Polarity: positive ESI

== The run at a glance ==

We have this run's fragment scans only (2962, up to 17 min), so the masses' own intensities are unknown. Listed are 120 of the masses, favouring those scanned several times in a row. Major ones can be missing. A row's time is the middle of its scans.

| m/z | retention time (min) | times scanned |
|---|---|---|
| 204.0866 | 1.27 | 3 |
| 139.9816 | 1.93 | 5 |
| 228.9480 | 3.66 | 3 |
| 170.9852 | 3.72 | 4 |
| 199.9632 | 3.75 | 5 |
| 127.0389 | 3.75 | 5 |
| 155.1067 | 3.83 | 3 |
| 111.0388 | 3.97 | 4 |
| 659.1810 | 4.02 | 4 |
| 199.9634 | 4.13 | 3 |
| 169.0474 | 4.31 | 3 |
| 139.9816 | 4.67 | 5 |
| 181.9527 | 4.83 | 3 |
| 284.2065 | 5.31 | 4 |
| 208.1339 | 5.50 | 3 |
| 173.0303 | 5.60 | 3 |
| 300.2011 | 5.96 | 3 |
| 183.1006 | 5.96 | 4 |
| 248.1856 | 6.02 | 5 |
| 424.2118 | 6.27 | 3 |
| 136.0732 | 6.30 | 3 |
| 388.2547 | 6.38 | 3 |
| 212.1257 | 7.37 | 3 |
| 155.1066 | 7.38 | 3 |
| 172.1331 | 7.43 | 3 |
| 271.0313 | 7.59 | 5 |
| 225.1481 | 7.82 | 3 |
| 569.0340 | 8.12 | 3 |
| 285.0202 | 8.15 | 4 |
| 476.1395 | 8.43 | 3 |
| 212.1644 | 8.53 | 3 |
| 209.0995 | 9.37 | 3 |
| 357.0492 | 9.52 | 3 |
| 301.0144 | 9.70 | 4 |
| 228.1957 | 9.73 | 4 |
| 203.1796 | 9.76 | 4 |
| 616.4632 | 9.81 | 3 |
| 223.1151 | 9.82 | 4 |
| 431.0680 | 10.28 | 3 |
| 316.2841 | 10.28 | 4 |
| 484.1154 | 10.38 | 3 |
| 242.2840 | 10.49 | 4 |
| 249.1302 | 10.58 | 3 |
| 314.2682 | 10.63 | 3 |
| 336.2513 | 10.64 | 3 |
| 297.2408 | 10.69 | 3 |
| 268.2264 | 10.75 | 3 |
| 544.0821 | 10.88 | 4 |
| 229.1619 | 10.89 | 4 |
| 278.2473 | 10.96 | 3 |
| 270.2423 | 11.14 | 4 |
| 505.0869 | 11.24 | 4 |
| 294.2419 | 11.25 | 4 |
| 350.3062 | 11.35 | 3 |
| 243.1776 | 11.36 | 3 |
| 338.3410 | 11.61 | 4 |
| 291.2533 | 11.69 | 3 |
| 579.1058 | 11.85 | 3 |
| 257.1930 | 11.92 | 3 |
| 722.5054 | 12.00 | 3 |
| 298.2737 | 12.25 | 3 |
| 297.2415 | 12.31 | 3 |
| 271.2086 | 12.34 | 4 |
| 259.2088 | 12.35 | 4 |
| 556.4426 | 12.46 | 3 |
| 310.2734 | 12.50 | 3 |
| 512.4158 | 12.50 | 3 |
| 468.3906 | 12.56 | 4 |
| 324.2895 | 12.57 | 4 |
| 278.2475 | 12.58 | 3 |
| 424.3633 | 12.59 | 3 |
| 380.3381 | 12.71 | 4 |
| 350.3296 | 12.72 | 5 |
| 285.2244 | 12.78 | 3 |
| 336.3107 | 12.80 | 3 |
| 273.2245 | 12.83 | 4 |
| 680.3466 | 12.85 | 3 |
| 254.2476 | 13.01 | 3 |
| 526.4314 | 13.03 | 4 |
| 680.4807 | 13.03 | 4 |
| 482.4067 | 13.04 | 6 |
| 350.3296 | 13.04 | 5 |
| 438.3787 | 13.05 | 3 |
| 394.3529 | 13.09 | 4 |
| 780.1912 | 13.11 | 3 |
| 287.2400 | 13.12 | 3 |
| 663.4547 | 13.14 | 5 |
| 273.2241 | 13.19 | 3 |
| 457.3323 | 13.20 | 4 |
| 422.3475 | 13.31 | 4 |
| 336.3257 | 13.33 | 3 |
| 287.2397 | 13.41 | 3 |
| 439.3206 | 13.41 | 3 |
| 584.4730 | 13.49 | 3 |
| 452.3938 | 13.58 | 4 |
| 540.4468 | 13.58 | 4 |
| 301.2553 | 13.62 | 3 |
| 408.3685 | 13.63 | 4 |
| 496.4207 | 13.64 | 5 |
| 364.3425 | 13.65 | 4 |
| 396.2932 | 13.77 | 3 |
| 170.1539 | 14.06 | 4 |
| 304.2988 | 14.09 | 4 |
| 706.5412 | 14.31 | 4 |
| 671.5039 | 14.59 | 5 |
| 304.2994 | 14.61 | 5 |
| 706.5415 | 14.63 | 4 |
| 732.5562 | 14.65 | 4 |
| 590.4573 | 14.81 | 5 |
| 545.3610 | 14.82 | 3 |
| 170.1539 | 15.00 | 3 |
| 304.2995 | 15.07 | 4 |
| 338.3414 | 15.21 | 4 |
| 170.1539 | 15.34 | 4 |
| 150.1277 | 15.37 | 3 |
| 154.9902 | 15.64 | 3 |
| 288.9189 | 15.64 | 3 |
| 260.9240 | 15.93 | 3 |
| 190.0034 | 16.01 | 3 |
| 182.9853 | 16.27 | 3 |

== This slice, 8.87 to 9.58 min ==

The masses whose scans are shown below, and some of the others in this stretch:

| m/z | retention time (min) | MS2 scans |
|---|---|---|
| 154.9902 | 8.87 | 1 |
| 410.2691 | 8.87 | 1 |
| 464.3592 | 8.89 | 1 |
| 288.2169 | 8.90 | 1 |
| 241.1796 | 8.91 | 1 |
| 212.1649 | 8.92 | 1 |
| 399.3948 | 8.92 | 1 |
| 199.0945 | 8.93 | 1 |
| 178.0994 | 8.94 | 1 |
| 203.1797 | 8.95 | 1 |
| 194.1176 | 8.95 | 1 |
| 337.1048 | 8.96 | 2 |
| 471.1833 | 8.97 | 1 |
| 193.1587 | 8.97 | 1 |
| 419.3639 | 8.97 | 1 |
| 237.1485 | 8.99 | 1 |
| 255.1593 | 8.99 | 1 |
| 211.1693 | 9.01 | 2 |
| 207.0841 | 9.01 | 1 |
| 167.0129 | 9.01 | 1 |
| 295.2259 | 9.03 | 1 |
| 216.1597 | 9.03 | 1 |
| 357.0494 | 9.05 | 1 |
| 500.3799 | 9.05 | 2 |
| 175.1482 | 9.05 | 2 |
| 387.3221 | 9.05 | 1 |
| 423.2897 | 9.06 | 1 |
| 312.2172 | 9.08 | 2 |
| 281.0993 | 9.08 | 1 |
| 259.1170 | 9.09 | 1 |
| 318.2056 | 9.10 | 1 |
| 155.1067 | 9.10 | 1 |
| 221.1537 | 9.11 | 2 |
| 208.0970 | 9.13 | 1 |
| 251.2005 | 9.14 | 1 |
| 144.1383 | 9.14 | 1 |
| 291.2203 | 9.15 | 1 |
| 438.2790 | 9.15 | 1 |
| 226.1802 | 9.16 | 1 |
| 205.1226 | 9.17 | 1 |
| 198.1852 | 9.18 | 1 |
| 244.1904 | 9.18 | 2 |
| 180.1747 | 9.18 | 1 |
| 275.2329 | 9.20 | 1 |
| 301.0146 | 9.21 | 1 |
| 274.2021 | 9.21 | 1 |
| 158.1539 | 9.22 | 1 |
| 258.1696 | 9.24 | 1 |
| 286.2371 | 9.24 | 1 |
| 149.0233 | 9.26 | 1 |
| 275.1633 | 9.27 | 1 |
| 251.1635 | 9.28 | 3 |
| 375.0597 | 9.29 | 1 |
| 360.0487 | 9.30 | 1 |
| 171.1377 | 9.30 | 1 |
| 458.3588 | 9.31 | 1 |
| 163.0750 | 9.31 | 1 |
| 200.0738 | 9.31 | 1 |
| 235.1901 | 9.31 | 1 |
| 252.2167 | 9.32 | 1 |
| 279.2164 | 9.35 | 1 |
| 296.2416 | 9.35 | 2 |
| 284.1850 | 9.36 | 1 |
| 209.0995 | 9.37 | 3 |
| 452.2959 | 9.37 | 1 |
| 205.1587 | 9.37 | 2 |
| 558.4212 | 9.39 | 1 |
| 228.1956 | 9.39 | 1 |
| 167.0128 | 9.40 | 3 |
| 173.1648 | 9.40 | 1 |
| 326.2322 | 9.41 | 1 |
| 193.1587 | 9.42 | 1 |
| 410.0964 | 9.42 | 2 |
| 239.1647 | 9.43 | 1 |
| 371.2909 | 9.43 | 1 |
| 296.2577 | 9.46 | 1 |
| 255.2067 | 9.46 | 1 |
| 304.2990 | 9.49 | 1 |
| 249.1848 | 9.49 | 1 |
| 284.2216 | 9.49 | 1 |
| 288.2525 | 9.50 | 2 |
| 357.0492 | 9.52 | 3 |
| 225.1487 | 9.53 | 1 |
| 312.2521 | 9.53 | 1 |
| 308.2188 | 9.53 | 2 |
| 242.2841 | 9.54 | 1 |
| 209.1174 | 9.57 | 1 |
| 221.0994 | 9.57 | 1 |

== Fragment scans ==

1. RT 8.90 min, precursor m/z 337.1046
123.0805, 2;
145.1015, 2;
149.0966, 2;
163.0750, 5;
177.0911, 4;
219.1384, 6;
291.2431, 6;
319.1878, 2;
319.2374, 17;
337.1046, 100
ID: The ion is C18H18NaO5+. Another ion of the same compound would help confirm this.

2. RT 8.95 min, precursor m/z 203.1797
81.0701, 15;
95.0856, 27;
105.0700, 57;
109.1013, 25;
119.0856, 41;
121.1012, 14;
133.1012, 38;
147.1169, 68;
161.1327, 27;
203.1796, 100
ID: The ion is C15H23+.
Peaks:
- 81.0701 C6H9+
- 95.0856 C7H11+
- 105.0700 C8H9+ loss of C7H14
- 109.1013 C8H13+ loss of C7H10
- 119.0856 C9H11+ loss of C6H12
- 121.1012 C9H13+ loss of C6H10
- 133.1012 C10H13+ loss of C5H10
- 147.1169 C11H15+ loss of C4H8
- 161.1327 C12H17+ loss of C3H6
- 203.1796 C15H23+ precursor

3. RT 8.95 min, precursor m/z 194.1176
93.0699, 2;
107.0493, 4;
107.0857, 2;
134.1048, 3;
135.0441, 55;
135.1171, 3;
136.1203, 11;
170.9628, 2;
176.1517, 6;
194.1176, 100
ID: The ion is C11H16NO2+.
Peaks:
- 107.0493 C7H7O+ loss of C4H9NO
- 135.0441 C8H7O2+ loss of C3H9N
- 135.1171 C10H15+ loss of CHNO2
- 194.1176 C11H16NO2+ precursor

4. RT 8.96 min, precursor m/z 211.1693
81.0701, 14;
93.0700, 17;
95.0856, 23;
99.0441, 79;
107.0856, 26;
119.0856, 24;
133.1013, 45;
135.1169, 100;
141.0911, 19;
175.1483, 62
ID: Likely formula C13H22O2 ([M+H]+, ion C13H23O2+).
Peaks:
- 81.0701 C6H9+
- 93.0700 C7H9+
- 95.0856 C7H11+
- 99.0441 C5H7O2+
- 107.0856 C8H11+
- 133.1013 C10H13+
- 135.1169 C10H15+ loss of C3H8O2
- 141.0911 C8H13O2+ loss of C5H10
- 175.1483 C13H19+ loss of 2 H2O

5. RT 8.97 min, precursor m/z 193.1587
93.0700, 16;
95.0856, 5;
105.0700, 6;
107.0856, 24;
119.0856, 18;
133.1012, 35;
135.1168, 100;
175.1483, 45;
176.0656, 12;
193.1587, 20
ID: Elutes with scan 4, and the two masses fit one molecule, C13H22O2, as [M+H]+ there and [M+H-H2O]+ here. So this ion is probably C13H21O+.
Peaks:
- 93.0700 C7H9+
- 95.0856 C7H11+ loss of C6H10O
- 105.0700 C8H9+ loss of C5H12O
- 107.0856 C8H11+ loss of C5H10O
- 119.0856 C9H11+ loss of C4H10O
- 133.1012 C10H13+ loss of C3H8O
- 135.1168 C10H15+ loss of C3H6O
- 175.1483 C13H19+ loss of H2O
- 193.1587 C13H21O+ precursor
Ranked candidates for C13H20O [M+H]+:
- Ionone, CC(=O)C=CC1C(C)=CCCC1(C)C (5%)
- 1-(3-methyl-6-prop-1-en-2-ylcyclohex-2-en-1-yl)propan-2-one, C=C(C)C1CCC(C)=CC1CC(C)=O (5%)
- pseudoionone, CC(=O)C=CC=C(C)CCC=C(C)C (4%)
- other (86%)

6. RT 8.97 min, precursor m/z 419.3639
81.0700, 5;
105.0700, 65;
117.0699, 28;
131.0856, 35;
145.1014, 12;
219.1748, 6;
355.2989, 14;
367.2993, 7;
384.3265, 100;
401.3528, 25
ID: Likely formula C26H46N2O2 ([M+H]+, ion C26H47N2O2+).
Peaks:
- 81.0700 C6H9+
- 105.0700 C8H9+
- 117.0699 C9H9+
- 131.0856 C10H11+
- 145.1014 C11H13+
- 219.1748 C15H23O+
- 355.2989 C25H39O+
- 384.3265 C26H42NO+ loss of H2O + NH3
- 401.3528 C26H45N2O+ loss of H2O

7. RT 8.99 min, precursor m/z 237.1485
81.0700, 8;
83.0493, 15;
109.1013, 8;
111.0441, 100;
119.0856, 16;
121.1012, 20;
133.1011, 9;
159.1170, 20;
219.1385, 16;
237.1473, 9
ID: Level 3: related to the [M+H]+ ion of 7-methylidene-10-oxo-4-propan-2-ylundec-5-enoic acid, C=C(C=CC(CCC(=O)O)C(C)C)CCC(C)=O, with -CH4 (-16.0313 Da). Likely C14H20O3, observed as [M+H]+. The formula is firmer than the structure.
Peaks:
- 81.0700 C6H9+
- 109.1013 C8H13+
- 111.0441 C6H7O2+
- 119.0856 C9H11+
- 121.1012 C9H13+
- 133.1011 C10H13+
- 159.1170 C12H15+ loss of C2H6O3
- 219.1385 C14H19O2+ loss of H2O
- 237.1473 C14H21O3+ precursor

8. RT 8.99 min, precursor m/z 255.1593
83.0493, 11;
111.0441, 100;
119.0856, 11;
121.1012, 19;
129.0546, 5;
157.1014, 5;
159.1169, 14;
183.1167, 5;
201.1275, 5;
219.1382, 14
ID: Likely formula C14H22O4 ([M+H]+, ion C14H23O4+).
Peaks:
- 83.0493 C5H7O+
- 111.0441 C6H7O2+
- 119.0856 C9H11+
- 121.1012 C9H13+
- 129.0546 C6H9O3+
- 157.1014 C12H13+
- 159.1169 C12H15+
- 183.1167 C14H15+
- 201.1275 C14H17O+ loss of 3 H2O
- 219.1382 C14H19O2+ loss of 2 H2O

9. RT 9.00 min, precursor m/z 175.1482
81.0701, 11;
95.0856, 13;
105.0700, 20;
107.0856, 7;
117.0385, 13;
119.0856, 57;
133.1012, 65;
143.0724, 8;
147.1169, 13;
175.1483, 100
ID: Appears at about the same time as scan 4, and together they fit one molecule, C13H22O2, as [M+H]+ there and [M+H-2H2O]+ here. That would make the ion C13H19+.
Peaks:
- 81.0701 C6H9+ loss of C7H10
- 95.0856 C7H11+ loss of C6H8
- 105.0700 C8H9+ loss of C5H10
- 107.0856 C8H11+ loss of C5H8
- 119.0856 C9H11+ loss of C4H8
- 133.1012 C10H13+ loss of C3H6
- 147.1169 C11H15+ loss of C2H4
- 175.1483 C13H19+ precursor

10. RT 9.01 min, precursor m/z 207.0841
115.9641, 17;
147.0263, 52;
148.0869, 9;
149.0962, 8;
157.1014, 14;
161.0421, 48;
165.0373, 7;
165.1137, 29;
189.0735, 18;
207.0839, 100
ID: Tentative composition C12H15OS+.
Peaks:
- 147.0263 C9H7S+ loss of C3H8O
- 149.0962 C10H13O+ loss of C2H2S
- 157.1014 C12H13+ loss of H2OS
- 161.0421 C10H9S+ loss of C2H6O
- 165.0373 C9H9OS+ loss of C3H6
- 189.0735 C12H13S+ loss of H2O
- 207.0839 C12H15OS+ precursor

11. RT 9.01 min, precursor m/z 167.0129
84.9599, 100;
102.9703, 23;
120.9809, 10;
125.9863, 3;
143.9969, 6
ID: Reads as inorganic or metal-containing ion.

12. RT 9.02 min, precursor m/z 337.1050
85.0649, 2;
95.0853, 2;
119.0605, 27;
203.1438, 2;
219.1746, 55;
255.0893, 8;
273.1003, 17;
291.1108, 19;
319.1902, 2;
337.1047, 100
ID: Tentative composition C18H18NaO5+. Another ion of the same compound would help confirm this.

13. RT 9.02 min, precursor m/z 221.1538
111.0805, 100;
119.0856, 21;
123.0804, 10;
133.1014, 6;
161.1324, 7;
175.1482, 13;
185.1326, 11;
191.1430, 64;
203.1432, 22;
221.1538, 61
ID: The ion is C14H21O2+.
Peaks:
- 111.0805 C7H11O+
- 119.0856 C9H11+
- 123.0804 C8H11O+ loss of C6H10O
- 133.1014 C10H13+ loss of C4H8O2
- 161.1324 C12H17+ loss of C2H4O2
- 175.1482 C13H19+ loss of CH2O2
- 185.1326 C14H17+ loss of 2 H2O
- 191.1430 C13H19O+ loss of CH2O
- 203.1432 C14H19O+ loss of H2O
- 221.1538 C14H21O2+ precursor

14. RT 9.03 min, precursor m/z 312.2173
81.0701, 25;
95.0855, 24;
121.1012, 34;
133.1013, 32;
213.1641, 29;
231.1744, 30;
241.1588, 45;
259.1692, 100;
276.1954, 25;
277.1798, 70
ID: The ion is C17H30NO4+.
Peaks:
- 81.0701 C6H9+
- 95.0855 C7H11+
- 121.1012 C9H13+
- 133.1013 C10H13+
- 213.1641 C16H21+
- 231.1744 C16H23O+
- 241.1588 C17H21O+
- 259.1692 C17H23O2+ loss of 2 H2O + NH3
- 276.1954 C17H26NO2+ loss of 2 H2O
- 277.1798 C17H25O3+ loss of H2O + NH3

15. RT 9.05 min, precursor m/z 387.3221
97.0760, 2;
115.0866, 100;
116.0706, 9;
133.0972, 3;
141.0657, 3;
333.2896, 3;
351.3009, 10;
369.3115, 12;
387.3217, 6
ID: Tentatively 3-hydroxyhexadecanoyl ornithine, CCCCCCCCCCCCCC(O)CC(=O)NC(CCCN)C(=O)O or a related isomer (C21H42N2O4, [M+H]+). Class: Carboxylic acids and derivatives.
Peaks:
- 115.0866 C5H11N2O+
- 116.0706 C5H10NO2+
- 351.3009 C21H39N2O2+ loss of 2 H2O
- 369.3115 C21H41N2O3+ loss of H2O
- 387.3217 C21H43N2O4+ precursor

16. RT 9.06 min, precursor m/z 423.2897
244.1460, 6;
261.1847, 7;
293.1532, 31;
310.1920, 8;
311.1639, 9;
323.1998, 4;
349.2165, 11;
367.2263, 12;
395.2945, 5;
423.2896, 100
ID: Tentative composition C28H39O3+.
Peaks:
- 244.1460 C16H20O2+•
- 261.1847 C17H25O2+
- 293.1532 C20H21O2+
- 310.1920 C21H26O2+•
- 311.1639 C20H23O3+
- 323.1998 C22H27O2+
- 349.2165 C24H29O2+ loss of C4H10O
- 367.2263 C24H31O3+ loss of C4H8
- 395.2945 C27H39O2+ loss of CO
- 423.2896 C28H39O3+ precursor

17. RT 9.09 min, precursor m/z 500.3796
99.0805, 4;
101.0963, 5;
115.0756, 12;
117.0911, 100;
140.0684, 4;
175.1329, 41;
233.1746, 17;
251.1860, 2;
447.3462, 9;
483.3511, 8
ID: [M+NH4]+ of C24H50O9, probably PPG (8), CC(O)COC(C)COC(C)COC(C)COC(C)COC(C)COC(C)COC(C)CO. Class: Organooxygen compounds.
Peaks:
- 99.0805 C6H11O+
- 101.0963 C6H13O+
- 115.0756 C6H11O2+
- 117.0911 C6H13O2+
- 175.1329 C9H19O3+
- 233.1746 C12H25O4+
- 483.3511 C24H51O9+ loss of NH3
Ranked candidates for C24H50O9 [M+NH4]+:
- PPG (8), CC(O)COC(C)COC(C)COC(C)COC(C)COC(C)COC(C)COC(C)CO (77%)
- OCCCOCCCOCCCOCCCOCCCOCCCOCCCOCCCO (5%)
- CC(O)COC(C)COC(C)COC(C)COCC(C)OCC(C)OCC(C)OCC(C)O (4%)
- other (14%)

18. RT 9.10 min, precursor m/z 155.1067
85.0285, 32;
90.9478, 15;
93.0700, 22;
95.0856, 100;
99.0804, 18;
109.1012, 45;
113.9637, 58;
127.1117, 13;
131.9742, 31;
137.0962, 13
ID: Likely formula C9H14O2 ([M+H]+, ion C9H15O2+).
Peaks:
- 85.0285 C4H5O2+ loss of C5H10
- 93.0700 C7H9+ loss of C2H6O2
- 95.0856 C7H11+ loss of C2H4O2
- 99.0804 C6H11O+ loss of C3H4O
- 109.1012 C8H13+ loss of CH2O2
- 127.1117 C8H15O+ loss of CO
- 137.0962 C9H13O+ loss of H2O
Ranked candidates for C9H14O2 [M+H]+:
- 5-pent-1-enyloxolan-2-one, CCCC=CC1CCC(=O)O1 (7%)
- 5-(3-methylbut-1-enyl)oxolan-2-one, CC(C)C=CC1CCC(=O)O1 (4%)
- other (89%)

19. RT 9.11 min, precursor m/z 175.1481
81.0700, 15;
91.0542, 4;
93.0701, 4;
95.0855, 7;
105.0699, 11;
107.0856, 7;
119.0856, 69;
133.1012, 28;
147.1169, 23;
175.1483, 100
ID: Elutes with scan 4, and together they fit one molecule, C13H22O2, as [M+H]+ there and [M+H-2H2O]+ here. The ion is then C13H19+.
Peaks:
- 81.0700 C6H9+ loss of C7H10
- 91.0542 C7H7+ loss of C6H12
- 93.0701 C7H9+ loss of C6H10
- 95.0855 C7H11+ loss of C6H8
- 105.0699 C8H9+ loss of C5H10
- 107.0856 C8H11+ loss of C5H8
- 119.0856 C9H11+ loss of C4H8
- 133.1012 C10H13+ loss of C3H6
- 147.1169 C11H15+ loss of C2H4
- 175.1483 C13H19+ precursor
Ranked candidates for C13H20O [M+H-H2O]+:
- 2,5,5-trimethyl-1,3,6,7-tetrahydronaphthalen-2-ol, CC1(O)CC=C2C(=CCCC2(C)C)C1 (12%)
- CC1=CC2=CC(O)CC(C)(C)C2CC1 (in silico) (3%)
- other (85%)

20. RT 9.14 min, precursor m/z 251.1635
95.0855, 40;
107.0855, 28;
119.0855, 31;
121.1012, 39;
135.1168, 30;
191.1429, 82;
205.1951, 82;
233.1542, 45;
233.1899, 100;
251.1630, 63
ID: Likely formula C15H22O3 ([M+H]+, ion C15H23O3+).
Peaks:
- 95.0855 C7H11+
- 107.0855 C8H11+
- 119.0855 C9H11+
- 121.1012 C9H13+
- 135.1168 C10H15+
- 191.1429 C13H19O+ loss of C2H4O2
- 233.1542 C15H21O2+ loss of H2O
- 251.1630 C15H23O3+ precursor

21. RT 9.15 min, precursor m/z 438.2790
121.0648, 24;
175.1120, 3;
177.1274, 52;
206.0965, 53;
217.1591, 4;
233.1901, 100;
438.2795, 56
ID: Ranked ion formulas (unconfirmed): C31H36NO+ 0.74; C23H40N3O3S+ 0.21. The first would be C31H35NO as [M+H]+. If C31H36NO+: fragments: 233.1901 C16H25O+, 217.1591 C15H21O+, 206.0965 C15H12N+, 177.1274 C12H17O+, 121.0648 C8H9O+.

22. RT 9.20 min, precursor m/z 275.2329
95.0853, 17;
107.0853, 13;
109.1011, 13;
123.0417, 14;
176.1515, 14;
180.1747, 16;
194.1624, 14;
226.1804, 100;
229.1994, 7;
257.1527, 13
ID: By mass alone: 109.1011 C8H13+, 95.0853 C7H11+. Ranked ion formulas (unconfirmed): C14H31N2O3+ 0.13.

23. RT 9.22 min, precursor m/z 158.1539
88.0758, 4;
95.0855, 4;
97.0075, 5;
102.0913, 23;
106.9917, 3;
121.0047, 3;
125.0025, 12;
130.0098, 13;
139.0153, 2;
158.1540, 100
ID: Likely formula C9H19NO ([M+H]+, ion C9H20NO+).

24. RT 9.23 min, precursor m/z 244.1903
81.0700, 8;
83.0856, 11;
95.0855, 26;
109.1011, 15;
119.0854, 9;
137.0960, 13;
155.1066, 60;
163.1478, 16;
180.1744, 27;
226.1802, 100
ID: Likely formula C13H25NO3 ([M+H]+, ion C13H26NO3+). Class: Fatty Acyls.
Peaks:
- 81.0700 C6H9+
- 83.0856 C6H11+
- 95.0855 C7H11+
- 109.1011 C8H13+
- 119.0854 C9H11+
- 155.1066 C9H15O2+ loss of C4H11NO
- 163.1478 C12H19+
- 180.1744 C12H22N+ loss of CH2O2 + H2O
- 226.1802 C13H24NO2+ loss of H2O
Ranked candidates for C13H25NO3 [M+H]+:
- 13-amino-13-oxotridecanoic acid, NC(=O)CCCCCCCCCCCC(=O)O (in silico) (21%)
- other (79%)

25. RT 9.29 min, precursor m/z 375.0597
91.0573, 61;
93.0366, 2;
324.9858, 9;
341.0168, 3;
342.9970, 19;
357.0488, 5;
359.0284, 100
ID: Reads as siloxane background ion.

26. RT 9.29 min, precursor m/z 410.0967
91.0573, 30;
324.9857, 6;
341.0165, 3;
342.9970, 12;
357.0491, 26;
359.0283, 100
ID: Reads as siloxane background ion.

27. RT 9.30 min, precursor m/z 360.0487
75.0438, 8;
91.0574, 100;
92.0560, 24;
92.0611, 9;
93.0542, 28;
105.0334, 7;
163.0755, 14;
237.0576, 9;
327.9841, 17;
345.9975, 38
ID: By mass alone: 93.0542 C3H9O3+, 75.0438 C3H7O2+.

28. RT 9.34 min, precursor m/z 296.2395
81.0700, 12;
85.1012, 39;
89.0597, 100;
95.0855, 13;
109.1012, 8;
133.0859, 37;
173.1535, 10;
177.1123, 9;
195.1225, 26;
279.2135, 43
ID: Precursor loses NH3 to 279.2135. By mass alone: 109.1012 C8H13+, 95.0855 C7H11+, 89.0597 C4H9O2+, 85.1012 C6H13+, 81.0700 C6H9+.

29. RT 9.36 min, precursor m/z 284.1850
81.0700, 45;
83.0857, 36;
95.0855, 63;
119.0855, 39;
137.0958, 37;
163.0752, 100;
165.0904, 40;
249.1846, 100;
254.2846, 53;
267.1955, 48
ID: By mass alone: 119.0855 C9H11+, 95.0855 C7H11+, 83.0857 C6H11+, 81.0700 C6H9+.

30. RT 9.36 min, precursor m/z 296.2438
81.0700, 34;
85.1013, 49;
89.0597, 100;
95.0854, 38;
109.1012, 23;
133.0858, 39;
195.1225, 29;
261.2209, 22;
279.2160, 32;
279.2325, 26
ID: Tentative composition C14H34NO5+. Another ion of the same compound would help confirm this.
Peaks:
- 81.0700 C6H9+
- 85.1013 C6H13+
- 89.0597 C4H9O2+
- 95.0854 C7H11+
- 109.1012 C8H13+
- 133.0858 C6H13O3+
- 195.1225 C8H19O5+
- 279.2160 C14H31O5+ loss of NH3

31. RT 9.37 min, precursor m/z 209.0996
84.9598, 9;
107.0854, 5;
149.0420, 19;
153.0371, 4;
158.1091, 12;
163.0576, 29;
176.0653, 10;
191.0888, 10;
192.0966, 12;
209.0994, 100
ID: The ion is C12H17OS+.
Peaks:
- 107.0854 C8H11+
- 149.0420 C9H9S+ loss of C3H8O
- 153.0371 C8H9OS+ loss of C4H8
- 158.1091 C12H14+•
- 163.0576 C10H11S+ loss of C2H6O
- 176.0653 C11H12S+•
- 191.0888 C12H15S+ loss of H2O
- 192.0966 C12H16S+•
- 209.0994 C12H17OS+ precursor

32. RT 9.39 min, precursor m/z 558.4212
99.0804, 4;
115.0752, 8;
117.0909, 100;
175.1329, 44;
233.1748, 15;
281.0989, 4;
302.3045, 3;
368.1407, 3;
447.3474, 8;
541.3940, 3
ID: [M+NH4]+ of C27H56O10; best candidate, uncertain: PPG (9), CC(O)COC(C)COC(C)COC(C)COC(C)COC(C)COC(C)COC(C)COC(C)CO. Class: Organooxygen compounds.
Peaks:
- 99.0804 C6H11O+
- 115.0752 C6H11O2+
- 117.0909 C6H13O2+
- 175.1329 C9H19O3+
- 233.1748 C12H25O4+
Ranked candidates for C27H56O10 [M+NH4]+:
- PPG (9), CC(O)COC(C)COC(C)COC(C)COC(C)COC(C)COC(C)COC(C)COC(C)CO (67%)
- other (33%)

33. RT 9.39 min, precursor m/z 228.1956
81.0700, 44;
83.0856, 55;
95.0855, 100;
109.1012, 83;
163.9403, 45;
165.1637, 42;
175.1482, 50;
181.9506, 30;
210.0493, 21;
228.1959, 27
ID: The ion is C13H26NO2+.
Peaks:
- 81.0700 C6H9+
- 83.0856 C6H11+
- 95.0855 C7H11+
- 109.1012 C8H13+
- 165.1637 C12H21+ loss of CH5NO2
- 175.1482 C13H19+ loss of 2 H2O + NH3
- 228.1959 C13H26NO2+ precursor

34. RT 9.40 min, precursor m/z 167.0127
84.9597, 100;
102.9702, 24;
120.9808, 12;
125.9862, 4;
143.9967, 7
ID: Reads as inorganic or metal-containing ion.

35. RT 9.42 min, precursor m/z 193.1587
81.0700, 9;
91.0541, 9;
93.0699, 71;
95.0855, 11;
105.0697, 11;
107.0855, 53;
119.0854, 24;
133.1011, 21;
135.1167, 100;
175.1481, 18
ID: The ion is C13H21O+.
Peaks:
- 81.0700 C6H9+
- 91.0541 C7H7+
- 93.0699 C7H9+
- 95.0855 C7H11+ loss of C6H10O
- 105.0697 C8H9+ loss of C5H12O
- 107.0855 C8H11+ loss of C5H10O
- 119.0854 C9H11+ loss of C4H10O
- 133.1011 C10H13+ loss of C3H8O
- 135.1167 C10H15+ loss of C3H6O
- 175.1481 C13H19+ loss of H2O

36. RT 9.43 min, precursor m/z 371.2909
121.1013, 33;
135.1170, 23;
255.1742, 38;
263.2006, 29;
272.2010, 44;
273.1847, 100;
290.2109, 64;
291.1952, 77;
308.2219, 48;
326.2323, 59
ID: Precursor loses C2H7N to 326.2323. By mass alone: 135.1170 C10H15+, 121.1013 C9H13+. Ranked ion formulas (unconfirmed): C20H39N2O4+ 0.10.

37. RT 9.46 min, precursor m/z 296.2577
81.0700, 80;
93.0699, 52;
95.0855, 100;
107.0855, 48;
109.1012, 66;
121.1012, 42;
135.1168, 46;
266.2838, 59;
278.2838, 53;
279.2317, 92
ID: The ion is C18H34NO2+.
Peaks:
- 81.0700 C6H9+
- 93.0699 C7H9+
- 95.0855 C7H11+
- 107.0855 C8H11+
- 109.1012 C8H13+
- 121.1012 C9H13+
- 135.1168 C10H15+
- 279.2317 C18H31O2+ loss of NH3

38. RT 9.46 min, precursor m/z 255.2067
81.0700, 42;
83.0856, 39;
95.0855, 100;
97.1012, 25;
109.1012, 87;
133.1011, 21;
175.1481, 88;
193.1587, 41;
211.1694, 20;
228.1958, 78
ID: The ion is C14H27N2O2+.
Peaks:
- 81.0700 C6H9+
- 83.0856 C6H11+
- 95.0855 C7H11+
- 97.1012 C7H13+
- 109.1012 C8H13+
- 133.1011 C10H13+
- 175.1481 C13H19+
- 193.1587 C13H21O+ loss of CH6N2O
- 211.1694 C13H23O2+ loss of CH4N2
- 228.1958 C13H26NO2+ loss of HCN

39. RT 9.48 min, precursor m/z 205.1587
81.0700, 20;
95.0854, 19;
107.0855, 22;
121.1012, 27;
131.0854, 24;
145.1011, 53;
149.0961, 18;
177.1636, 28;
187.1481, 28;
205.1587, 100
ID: The ion is C14H21O+.
Peaks:
- 81.0700 C6H9+
- 95.0854 C7H11+
- 107.0855 C8H11+ loss of C6H10O
- 121.1012 C9H13+ loss of C5H8O
- 131.0854 C10H11+ loss of C4H10O
- 145.1011 C11H13+ loss of C3H8O
- 149.0961 C10H13O+ loss of C4H8
- 177.1636 C13H21+ loss of CO
- 187.1481 C14H19+ loss of H2O
- 205.1587 C14H21O+ precursor

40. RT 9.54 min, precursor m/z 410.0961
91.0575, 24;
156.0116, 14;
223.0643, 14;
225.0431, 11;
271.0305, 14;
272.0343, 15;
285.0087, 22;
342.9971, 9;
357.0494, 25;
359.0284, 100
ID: Reads as siloxane background ion.

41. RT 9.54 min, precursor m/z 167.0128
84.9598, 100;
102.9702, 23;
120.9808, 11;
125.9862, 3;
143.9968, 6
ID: Reads as calcium adduct ion (CaC5H7N2O2+).

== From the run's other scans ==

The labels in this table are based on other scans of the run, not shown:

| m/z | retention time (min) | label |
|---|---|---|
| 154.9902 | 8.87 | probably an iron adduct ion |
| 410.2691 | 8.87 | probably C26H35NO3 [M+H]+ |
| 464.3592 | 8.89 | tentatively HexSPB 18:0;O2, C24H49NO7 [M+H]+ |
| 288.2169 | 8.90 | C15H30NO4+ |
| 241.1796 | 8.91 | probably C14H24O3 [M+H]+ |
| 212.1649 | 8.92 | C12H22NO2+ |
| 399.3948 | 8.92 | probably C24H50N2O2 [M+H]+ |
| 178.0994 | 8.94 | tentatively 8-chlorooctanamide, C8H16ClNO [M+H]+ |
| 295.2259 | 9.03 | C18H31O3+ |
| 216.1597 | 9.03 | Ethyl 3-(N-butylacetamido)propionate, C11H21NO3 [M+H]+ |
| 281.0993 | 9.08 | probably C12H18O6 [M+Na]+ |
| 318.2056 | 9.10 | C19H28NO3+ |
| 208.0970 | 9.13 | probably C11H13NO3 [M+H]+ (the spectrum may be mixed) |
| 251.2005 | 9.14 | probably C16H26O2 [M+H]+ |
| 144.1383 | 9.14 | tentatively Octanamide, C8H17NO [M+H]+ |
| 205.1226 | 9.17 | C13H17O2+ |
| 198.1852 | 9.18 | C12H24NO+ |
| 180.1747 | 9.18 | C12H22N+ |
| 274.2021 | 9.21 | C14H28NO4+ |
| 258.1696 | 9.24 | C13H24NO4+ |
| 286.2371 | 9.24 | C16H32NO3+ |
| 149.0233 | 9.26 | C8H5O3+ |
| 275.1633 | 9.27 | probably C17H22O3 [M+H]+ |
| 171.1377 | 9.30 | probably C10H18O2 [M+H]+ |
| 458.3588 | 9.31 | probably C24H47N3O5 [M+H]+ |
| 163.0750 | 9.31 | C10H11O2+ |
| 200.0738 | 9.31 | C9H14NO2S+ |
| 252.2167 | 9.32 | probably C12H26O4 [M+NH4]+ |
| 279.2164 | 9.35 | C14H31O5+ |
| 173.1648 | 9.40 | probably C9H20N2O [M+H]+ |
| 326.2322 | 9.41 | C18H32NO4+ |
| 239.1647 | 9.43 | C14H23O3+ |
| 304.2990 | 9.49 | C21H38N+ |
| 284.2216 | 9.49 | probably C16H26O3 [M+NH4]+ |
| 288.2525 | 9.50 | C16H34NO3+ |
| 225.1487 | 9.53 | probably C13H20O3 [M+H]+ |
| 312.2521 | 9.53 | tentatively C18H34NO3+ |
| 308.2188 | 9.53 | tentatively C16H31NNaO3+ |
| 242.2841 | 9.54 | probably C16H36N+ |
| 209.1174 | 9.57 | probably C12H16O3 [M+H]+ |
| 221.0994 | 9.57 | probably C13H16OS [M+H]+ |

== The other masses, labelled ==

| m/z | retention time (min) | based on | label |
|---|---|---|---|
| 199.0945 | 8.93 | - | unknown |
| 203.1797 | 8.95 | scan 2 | C15H23+ |
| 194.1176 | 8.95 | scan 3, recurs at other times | C11H16NO2+ (perhaps background, or a peak's tail) |
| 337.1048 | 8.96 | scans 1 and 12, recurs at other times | probably C18H18NaO5+ (perhaps background, or a peak's tail) |
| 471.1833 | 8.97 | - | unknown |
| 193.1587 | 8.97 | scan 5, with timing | probably [M+H-H2O]+ of the molecule that gives 211.1693 (C13H22O2) |
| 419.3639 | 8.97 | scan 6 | probably C26H46N2O2 [M+H]+ |
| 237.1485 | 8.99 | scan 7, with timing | probably [M+H-H2O]+ of the molecule that gives 255.1593 (C14H22O4) |
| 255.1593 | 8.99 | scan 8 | probably C14H22O4 [M+H]+ |
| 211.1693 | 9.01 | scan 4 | probably C13H22O2 [M+H]+ |
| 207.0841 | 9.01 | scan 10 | tentatively C12H15OS+ |
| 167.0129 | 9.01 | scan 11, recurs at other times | probably an inorganic or metal-containing ion (perhaps background, or a peak's tail) |
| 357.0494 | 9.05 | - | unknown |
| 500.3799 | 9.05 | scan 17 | likely PPG (8), C24H50O9 [M+NH4]+, usually a lab contaminant |
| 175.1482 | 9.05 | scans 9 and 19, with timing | probably [M+H-2H2O]+ of the molecule that gives 211.1693 (C13H22O2) |
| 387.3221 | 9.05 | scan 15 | tentatively 3-hydroxyhexadecanoyl ornithine or an isomer, C21H42N2O4 [M+H]+ |
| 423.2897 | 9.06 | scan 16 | tentatively C28H39O3+ |
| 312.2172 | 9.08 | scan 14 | C17H30NO4+ |
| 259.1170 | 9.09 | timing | probably [M+H]+ of the molecule that gives 281.0993 (C12H18O6) |
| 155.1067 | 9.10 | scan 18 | probably C9H14O2 [M+H]+ |
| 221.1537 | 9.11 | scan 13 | C14H21O2+ |
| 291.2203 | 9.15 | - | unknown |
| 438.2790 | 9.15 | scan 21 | unknown |
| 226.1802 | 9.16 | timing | probably [M+H-H2O]+ of the molecule that gives 244.1904 (C13H25NO3) |
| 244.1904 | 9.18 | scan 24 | probably C13H25NO3 [M+H]+ |
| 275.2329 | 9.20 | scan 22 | unknown |
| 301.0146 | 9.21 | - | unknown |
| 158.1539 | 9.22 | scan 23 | probably C9H19NO [M+H]+ |
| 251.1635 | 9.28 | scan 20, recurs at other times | probably C15H22O3 [M+H]+ (perhaps background, or a peak's tail) |
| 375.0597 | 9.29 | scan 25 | probably a siloxane background ion |
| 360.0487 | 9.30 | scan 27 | unknown |
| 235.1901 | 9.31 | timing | probably [M+H]+ of the molecule that gives 252.2167 (C12H26O4) |
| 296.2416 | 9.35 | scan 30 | tentatively C14H34NO5+ |
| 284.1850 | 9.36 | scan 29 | unknown |
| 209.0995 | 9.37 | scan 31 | C12H17OS+ |
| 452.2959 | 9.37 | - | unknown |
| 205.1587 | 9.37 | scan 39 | C14H21O+ |
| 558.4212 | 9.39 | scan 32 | tentatively PPG (9), C27H56O10 [M+NH4]+, usually a lab contaminant |
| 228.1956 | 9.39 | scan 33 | C13H26NO2+ |
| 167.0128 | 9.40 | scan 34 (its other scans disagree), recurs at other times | probably an inorganic or metal-containing ion (perhaps background, or a peak's tail) |
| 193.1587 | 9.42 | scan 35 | C13H21O+ |
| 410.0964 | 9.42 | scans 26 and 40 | probably a siloxane background ion |
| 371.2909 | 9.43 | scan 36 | unknown |
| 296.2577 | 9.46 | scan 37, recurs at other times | C18H34NO2+ (perhaps background, or a peak's tail) |
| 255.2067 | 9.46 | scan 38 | C14H27N2O2+ |
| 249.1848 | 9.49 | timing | probably [M+H-H2O]+ of the molecule that gives 284.2216 (C16H26O3) |
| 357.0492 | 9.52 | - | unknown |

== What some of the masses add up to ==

- At 8.99 min, 2 masses probably come from one molecule, C14H22O4: 255.1593 [M+H]+ and 237.1485 [M+H-H2O]+.
- At 9.01 min, 3 masses probably come from one molecule, C13H22O2: 211.1693 [M+H]+, 193.1587 [M+H-H2O]+ and 175.1482 [M+H-2H2O]+.
- At 9.08 min, 2 masses probably come from one molecule, C12H18O6: 281.0993 [M+Na]+ and 259.1170 [M+H]+.
- At 9.18 min, 2 masses probably come from one molecule, C13H25NO3: 244.1904 [M+H]+ and 226.1802 [M+H-H2O]+.
- At 9.32 min, 2 masses probably come from one molecule, C12H26O4: 252.2167 [M+NH4]+ and 235.1901 [M+H]+.
- At 9.49 min, 2 masses probably come from one molecule, C16H26O3: 284.2216 [M+NH4]+ and 249.1848 [M+H-H2O]+.